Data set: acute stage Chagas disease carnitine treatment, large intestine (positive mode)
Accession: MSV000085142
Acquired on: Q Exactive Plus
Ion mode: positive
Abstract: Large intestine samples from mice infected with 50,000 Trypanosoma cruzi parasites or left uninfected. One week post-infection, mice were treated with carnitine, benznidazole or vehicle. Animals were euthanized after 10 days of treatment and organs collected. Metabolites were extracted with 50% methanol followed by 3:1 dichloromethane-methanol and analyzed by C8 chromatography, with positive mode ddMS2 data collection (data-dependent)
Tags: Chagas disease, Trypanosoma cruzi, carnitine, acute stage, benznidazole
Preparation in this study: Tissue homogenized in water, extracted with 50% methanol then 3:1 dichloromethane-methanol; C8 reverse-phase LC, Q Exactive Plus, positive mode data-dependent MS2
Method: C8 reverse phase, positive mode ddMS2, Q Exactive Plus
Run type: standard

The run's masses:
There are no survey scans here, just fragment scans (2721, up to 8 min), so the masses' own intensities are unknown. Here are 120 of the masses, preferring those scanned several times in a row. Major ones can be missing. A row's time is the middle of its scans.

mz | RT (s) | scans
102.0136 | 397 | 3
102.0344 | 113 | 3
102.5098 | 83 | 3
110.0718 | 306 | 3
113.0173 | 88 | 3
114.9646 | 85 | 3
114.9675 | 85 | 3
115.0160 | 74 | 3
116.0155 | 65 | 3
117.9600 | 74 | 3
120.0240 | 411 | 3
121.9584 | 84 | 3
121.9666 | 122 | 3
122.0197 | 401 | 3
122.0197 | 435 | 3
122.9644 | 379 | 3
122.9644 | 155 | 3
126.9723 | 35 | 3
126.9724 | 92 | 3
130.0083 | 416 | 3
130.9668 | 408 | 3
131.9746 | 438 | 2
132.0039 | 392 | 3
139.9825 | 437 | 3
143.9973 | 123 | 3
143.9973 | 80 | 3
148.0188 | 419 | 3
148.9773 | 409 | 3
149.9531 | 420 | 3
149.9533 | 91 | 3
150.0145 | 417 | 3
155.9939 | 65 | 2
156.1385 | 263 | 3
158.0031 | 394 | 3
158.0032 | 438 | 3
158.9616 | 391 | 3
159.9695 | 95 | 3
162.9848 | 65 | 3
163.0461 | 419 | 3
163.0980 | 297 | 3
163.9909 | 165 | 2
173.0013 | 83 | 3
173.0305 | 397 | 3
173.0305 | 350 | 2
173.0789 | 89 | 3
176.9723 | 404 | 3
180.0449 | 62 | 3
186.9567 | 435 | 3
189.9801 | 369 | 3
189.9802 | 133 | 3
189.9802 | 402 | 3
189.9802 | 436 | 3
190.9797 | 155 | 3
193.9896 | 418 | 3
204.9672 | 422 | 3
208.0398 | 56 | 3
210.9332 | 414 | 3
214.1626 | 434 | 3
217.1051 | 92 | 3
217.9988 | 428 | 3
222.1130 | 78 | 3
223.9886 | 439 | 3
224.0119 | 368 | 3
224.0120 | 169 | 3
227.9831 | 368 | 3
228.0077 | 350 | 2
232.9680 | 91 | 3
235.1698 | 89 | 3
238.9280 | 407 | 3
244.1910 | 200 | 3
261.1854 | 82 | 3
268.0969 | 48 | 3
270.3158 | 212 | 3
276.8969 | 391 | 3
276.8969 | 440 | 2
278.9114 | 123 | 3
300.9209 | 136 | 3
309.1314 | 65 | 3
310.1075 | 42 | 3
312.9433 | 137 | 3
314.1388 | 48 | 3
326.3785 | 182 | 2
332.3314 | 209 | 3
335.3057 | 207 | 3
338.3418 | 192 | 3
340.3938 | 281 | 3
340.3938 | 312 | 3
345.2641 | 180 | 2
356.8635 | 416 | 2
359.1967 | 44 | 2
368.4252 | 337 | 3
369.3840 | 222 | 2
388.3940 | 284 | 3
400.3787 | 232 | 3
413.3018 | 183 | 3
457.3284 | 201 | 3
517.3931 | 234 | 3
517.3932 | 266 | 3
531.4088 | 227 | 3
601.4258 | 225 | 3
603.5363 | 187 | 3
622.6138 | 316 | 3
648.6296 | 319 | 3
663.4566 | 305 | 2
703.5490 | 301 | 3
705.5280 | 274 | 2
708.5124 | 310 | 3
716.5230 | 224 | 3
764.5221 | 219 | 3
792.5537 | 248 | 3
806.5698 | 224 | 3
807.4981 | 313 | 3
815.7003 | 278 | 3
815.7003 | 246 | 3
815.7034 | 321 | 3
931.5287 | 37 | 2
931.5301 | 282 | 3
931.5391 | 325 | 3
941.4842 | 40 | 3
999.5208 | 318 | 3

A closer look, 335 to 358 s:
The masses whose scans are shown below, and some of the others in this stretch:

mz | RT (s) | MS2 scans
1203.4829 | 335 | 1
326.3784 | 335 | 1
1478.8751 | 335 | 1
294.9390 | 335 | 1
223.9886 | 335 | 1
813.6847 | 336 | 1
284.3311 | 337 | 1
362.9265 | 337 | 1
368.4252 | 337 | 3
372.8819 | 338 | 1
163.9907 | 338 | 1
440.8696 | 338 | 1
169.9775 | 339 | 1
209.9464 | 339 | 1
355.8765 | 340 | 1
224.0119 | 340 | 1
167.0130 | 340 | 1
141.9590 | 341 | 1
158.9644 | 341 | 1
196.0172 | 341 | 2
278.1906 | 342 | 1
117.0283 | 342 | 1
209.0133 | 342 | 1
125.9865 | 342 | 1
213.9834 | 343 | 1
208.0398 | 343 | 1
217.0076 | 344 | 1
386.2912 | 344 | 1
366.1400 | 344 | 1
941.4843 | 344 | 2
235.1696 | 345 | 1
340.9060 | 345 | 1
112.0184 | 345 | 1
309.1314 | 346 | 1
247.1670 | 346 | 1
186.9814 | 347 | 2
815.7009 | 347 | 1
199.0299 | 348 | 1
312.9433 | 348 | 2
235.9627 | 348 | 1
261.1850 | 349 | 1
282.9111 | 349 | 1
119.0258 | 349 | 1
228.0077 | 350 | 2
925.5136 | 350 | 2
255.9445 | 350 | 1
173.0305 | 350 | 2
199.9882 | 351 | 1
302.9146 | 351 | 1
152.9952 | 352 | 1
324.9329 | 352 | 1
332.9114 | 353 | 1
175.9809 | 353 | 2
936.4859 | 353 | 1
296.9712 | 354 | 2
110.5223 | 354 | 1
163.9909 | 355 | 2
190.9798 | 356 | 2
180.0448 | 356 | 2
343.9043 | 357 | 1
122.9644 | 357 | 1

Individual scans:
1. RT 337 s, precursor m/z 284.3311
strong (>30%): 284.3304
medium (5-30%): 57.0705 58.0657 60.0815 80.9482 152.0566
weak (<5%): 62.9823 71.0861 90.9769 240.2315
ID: Composition C19H42N+; not identified further. (p = 0.99) Likely class: Organonitrogen compounds.

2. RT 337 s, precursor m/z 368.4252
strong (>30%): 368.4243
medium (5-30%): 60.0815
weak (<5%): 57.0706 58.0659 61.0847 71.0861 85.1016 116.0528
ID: Composition C25H54N+; not identified further. (p = 0.99) Likely class: Organonitrogen compounds.

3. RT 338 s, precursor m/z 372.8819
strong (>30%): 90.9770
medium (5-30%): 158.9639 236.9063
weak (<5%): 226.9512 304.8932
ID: Reads as inorganic or metal-containing ion. (p = 0.80)

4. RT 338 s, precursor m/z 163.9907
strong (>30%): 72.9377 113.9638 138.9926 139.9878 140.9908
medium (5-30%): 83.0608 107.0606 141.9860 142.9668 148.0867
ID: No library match. Formula: undetermined.

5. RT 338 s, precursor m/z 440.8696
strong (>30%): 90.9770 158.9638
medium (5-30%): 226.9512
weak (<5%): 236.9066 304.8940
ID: Reads as inorganic or metal-containing ion. (p = 0.80)

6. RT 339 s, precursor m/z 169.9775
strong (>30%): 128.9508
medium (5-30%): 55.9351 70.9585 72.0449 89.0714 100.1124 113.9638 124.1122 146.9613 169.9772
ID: Reads as inorganic or metal-containing ion. This scan alone may not settle the call. (p = 0.78)

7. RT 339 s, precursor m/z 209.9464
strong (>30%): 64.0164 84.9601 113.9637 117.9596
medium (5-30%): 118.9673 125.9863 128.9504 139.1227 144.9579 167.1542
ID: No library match. Formula: undetermined.

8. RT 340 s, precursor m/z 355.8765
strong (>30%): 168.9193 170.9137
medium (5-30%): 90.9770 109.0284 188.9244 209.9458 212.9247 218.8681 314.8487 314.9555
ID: Reads as inorganic or metal-containing ion. (p = 0.65)

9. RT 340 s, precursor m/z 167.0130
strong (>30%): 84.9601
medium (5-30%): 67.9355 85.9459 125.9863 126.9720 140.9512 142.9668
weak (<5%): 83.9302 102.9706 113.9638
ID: Reads as inorganic or metal-containing ion. (p = 0.80)

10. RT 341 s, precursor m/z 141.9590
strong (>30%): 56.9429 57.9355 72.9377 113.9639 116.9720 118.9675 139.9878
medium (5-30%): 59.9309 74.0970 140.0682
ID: Reads as inorganic or metal-containing ion. (p = 0.80)

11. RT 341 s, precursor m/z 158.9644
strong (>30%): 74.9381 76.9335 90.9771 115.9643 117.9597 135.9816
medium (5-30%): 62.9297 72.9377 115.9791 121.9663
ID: Reads as salt cluster ion. (p = 0.65)

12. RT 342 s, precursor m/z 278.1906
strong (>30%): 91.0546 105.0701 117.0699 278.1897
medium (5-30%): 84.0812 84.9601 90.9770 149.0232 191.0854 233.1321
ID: Composition C20H24N+; not identified further. (p = 1.00) Likely class: Dibenzocycloheptenes.

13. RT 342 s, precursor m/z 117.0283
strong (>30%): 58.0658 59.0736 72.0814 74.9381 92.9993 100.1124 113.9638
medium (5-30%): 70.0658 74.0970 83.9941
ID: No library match. Formula: undetermined.

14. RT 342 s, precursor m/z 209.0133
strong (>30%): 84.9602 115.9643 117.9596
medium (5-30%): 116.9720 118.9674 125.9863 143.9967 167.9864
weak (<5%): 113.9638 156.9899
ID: Reads as inorganic or metal-containing ion. (p = 0.80)

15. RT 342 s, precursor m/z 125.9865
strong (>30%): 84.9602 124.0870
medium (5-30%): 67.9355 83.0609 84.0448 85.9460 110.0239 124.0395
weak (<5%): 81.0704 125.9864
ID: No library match. Formula: undetermined.

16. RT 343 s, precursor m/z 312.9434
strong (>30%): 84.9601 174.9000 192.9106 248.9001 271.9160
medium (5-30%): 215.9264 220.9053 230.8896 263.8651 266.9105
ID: Reads as inorganic or metal-containing ion. (p = 0.80)

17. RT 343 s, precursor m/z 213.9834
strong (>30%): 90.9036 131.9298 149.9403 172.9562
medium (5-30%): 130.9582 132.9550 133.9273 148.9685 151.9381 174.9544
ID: Reads as inorganic or metal-containing ion. (p = 0.80)

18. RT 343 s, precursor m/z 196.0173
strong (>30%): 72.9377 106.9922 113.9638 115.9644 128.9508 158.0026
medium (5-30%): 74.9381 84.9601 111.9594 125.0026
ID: Reads as inorganic or metal-containing ion. (p = 0.80)

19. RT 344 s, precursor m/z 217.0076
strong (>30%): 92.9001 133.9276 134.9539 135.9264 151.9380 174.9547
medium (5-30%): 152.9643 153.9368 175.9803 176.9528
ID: Reads as inorganic or metal-containing ion. (p = 0.80)

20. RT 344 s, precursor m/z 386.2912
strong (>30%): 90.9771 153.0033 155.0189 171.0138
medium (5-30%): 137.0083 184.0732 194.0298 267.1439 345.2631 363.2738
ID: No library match. Formula: undetermined.

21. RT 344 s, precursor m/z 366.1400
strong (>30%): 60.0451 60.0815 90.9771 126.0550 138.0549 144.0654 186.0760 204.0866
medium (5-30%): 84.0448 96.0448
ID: Composition C14H24NO10+; not identified further. (p = 1.00) Likely class: Organooxygen compounds.

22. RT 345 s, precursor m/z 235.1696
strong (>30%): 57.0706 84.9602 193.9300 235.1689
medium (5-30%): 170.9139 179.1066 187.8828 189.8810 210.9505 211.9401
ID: Best ion formula, uncertain: C15H23O2+. Some main peaks are unassigned, so the spectrum may be mixed.

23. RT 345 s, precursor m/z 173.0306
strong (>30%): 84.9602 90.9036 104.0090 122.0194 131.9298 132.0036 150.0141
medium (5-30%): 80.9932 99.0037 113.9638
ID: Reads as inorganic or metal-containing ion. This scan alone may not settle the call. (p = 0.78)

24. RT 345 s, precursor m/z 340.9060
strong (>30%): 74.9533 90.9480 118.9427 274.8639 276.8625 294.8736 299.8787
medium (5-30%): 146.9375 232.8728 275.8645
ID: Reads as inorganic or metal-containing ion. (p = 0.80)

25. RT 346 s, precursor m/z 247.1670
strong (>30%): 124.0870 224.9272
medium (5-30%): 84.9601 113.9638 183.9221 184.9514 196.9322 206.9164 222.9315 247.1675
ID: Best ion formula, uncertain: C12H19N6+. (p = 0.72)

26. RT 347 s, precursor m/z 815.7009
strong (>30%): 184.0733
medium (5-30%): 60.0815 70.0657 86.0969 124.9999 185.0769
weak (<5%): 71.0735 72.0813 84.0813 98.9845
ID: SM 42:1;O2, C47H95N2O6P, [M+H]+; sphingomyelin by its class-specific fragments. Sum composition; the individual chains are not resolved.

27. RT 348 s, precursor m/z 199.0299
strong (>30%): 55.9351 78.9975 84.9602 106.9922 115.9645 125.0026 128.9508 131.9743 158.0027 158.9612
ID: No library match. Formula: undetermined.

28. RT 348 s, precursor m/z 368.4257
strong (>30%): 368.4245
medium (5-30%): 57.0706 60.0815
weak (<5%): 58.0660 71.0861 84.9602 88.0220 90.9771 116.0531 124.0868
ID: [M]+ of C25H54N; a weak lead is docosyl(trimethyl)azanium, CCCCCCCCCCCCCCCCCCCCCC[N+](C)(C)C or something close to it. (p = 0.67) Likely class: Organonitrogen compounds.

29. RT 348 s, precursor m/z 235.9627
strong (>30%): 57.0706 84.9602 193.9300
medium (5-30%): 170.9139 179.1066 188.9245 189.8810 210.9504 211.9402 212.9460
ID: Reads as inorganic or metal-containing ion. (p = 0.65)

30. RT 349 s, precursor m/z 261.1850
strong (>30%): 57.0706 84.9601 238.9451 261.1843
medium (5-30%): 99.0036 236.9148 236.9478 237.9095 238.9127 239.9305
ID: Composition C17H25O2+; not identified further. This scan alone may not settle the call. Some main peaks are unassigned, so the spectrum may be mixed.

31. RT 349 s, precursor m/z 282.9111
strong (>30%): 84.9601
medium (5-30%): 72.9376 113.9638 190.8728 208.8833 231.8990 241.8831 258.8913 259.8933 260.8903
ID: Reads as inorganic or metal-containing ion. (p = 0.80)

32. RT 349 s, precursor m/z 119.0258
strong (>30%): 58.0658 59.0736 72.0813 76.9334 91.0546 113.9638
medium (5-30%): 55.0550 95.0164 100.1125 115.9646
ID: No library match. Formula: undetermined. Fragments with one fitting formula: 55.0550 C4H7+.

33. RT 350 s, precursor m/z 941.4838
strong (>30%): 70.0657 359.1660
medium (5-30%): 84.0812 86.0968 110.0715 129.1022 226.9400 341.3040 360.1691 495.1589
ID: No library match. Formula: undetermined. Fragments with one fitting formula: 110.0715 C5H8N3+, 86.0968 C5H12N+, 84.0812 C5H10N+, 70.0657 C4H8N+. Often a marker: 86.0968 (leucine or isoleucine immonium), 84.0812 (lysine or pipecolate immonium), 70.0657 (proline immonium); isomers are possible.

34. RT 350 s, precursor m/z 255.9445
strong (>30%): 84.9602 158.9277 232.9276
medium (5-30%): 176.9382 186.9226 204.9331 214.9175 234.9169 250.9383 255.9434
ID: Reads as inorganic or metal-containing ion. (p = 0.80)

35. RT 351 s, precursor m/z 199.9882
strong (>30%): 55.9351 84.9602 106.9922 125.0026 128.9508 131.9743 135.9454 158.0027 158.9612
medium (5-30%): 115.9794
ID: Reads as inorganic or metal-containing ion. (p = 0.80)

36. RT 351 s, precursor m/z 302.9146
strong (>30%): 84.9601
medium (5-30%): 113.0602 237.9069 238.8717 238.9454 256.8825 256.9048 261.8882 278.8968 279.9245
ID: Best ion formula, uncertain: C9H7Cl4O3+. (p = 0.67)

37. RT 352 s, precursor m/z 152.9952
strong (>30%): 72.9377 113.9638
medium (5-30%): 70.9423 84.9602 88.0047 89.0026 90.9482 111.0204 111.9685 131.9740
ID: Reads as inorganic or metal-containing ion. (p = 0.80)

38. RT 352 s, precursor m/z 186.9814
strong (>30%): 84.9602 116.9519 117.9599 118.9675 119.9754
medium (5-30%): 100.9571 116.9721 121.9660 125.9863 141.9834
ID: Reads as inorganic or metal-containing ion. (p = 0.80)

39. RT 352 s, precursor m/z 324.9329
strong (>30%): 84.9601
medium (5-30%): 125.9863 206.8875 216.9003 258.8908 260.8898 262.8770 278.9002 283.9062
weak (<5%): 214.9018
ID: Reads as inorganic or metal-containing ion. (p = 0.65)

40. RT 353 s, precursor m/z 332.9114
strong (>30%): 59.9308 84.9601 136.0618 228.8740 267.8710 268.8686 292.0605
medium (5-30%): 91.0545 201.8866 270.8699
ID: Reads as inorganic or metal-containing ion. (p = 0.65)

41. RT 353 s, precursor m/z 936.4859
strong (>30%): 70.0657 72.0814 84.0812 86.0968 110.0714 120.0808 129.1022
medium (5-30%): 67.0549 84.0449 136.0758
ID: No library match. Formula: undetermined. Fragments with one fitting formula: 110.0714 C5H8N3+, 86.0968 C5H12N+, 84.0812 C5H10N+, 72.0814 C4H10N+, 70.0657 C4H8N+. Often a marker: 110.0714 (histidine immonium), 86.0968 (leucine or isoleucine immonium), 84.0812 (lysine or pipecolate immonium); isomers are possible.

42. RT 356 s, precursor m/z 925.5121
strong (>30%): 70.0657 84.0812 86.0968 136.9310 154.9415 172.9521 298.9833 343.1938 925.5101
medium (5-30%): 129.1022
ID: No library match. Formula: undetermined. Fragments with one fitting formula: 86.0968 C5H12N+, 84.0812 C5H10N+, 70.0657 C4H8N+. Often a marker: 86.0968 (leucine or isoleucine immonium), 84.0812 (lysine or pipecolate immonium), 70.0657 (proline immonium); isomers are possible.

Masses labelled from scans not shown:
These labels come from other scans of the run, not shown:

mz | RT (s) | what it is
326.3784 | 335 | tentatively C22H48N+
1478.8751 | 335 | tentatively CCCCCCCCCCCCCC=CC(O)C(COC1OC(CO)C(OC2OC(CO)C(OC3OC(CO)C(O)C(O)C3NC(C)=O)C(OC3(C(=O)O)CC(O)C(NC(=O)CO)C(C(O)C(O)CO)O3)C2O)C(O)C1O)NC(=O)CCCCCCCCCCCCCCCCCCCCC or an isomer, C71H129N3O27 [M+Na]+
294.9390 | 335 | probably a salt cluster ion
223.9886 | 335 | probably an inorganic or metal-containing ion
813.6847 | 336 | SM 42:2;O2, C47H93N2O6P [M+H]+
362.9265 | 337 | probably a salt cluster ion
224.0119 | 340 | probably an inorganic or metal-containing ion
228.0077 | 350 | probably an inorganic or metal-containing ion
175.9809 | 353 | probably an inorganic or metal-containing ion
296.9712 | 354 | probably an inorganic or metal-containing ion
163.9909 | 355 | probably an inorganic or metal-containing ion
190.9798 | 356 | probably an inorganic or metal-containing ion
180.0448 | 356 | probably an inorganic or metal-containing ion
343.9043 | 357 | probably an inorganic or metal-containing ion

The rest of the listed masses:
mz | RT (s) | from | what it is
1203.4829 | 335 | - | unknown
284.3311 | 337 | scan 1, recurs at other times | C19H42N+ (perhaps background, or a peak's tail)
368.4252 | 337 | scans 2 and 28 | tentatively docosyl(trimethyl)azanium or an isomer, C25H54N [M]+, usually a lab contaminant
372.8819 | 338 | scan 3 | probably an inorganic or metal-containing ion
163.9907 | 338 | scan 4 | unknown
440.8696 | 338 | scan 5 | probably an inorganic or metal-containing ion
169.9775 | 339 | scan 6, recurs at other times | probably an inorganic or metal-containing ion (perhaps background, or a peak's tail)
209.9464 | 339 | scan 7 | unknown
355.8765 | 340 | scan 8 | probably an inorganic or metal-containing ion
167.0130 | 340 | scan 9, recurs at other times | probably an inorganic or metal-containing ion (perhaps background, or a peak's tail)
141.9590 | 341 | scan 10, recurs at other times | probably an inorganic or metal-containing ion (perhaps background, or a peak's tail)
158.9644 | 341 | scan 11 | probably a salt cluster ion
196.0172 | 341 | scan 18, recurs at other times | probably an inorganic or metal-containing ion (perhaps background, or a peak's tail)
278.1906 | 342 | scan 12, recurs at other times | C20H24N+ (perhaps background, or a peak's tail)
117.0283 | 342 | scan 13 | unknown
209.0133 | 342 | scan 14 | probably an inorganic or metal-containing ion
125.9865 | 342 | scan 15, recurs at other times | unknown (perhaps background, or a peak's tail)
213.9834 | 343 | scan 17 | probably an inorganic or metal-containing ion
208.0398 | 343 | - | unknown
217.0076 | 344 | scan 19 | probably an inorganic or metal-containing ion
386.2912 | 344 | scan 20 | unknown
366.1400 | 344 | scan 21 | C14H24NO10+
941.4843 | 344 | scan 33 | unknown
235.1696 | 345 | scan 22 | tentatively C15H23O2+ (the spectrum may be mixed)
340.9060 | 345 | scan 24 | probably an inorganic or metal-containing ion
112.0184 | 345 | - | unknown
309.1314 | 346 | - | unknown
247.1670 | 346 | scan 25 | tentatively C12H19N6+
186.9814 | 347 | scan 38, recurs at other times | probably an inorganic or metal-containing ion (perhaps background, or a peak's tail)
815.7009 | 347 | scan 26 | SM 42:1;O2, C47H95N2O6P [M+H]+
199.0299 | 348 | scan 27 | unknown
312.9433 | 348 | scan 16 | probably an inorganic or metal-containing ion
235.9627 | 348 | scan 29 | probably an inorganic or metal-containing ion
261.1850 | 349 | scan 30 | probably C17H25O2+ (the spectrum may be mixed)
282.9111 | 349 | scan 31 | probably an inorganic or metal-containing ion
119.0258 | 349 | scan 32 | unknown
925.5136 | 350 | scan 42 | unknown
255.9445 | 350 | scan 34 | probably an inorganic or metal-containing ion
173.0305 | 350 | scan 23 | probably an inorganic or metal-containing ion
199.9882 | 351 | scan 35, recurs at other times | probably an inorganic or metal-containing ion (perhaps background, or a peak's tail)
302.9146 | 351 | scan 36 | tentatively C9H7Cl4O3+
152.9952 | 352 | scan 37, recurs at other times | probably an inorganic or metal-containing ion (perhaps background, or a peak's tail)
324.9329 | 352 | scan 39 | probably an inorganic or metal-containing ion
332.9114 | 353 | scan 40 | probably an inorganic or metal-containing ion
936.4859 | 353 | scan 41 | unknown
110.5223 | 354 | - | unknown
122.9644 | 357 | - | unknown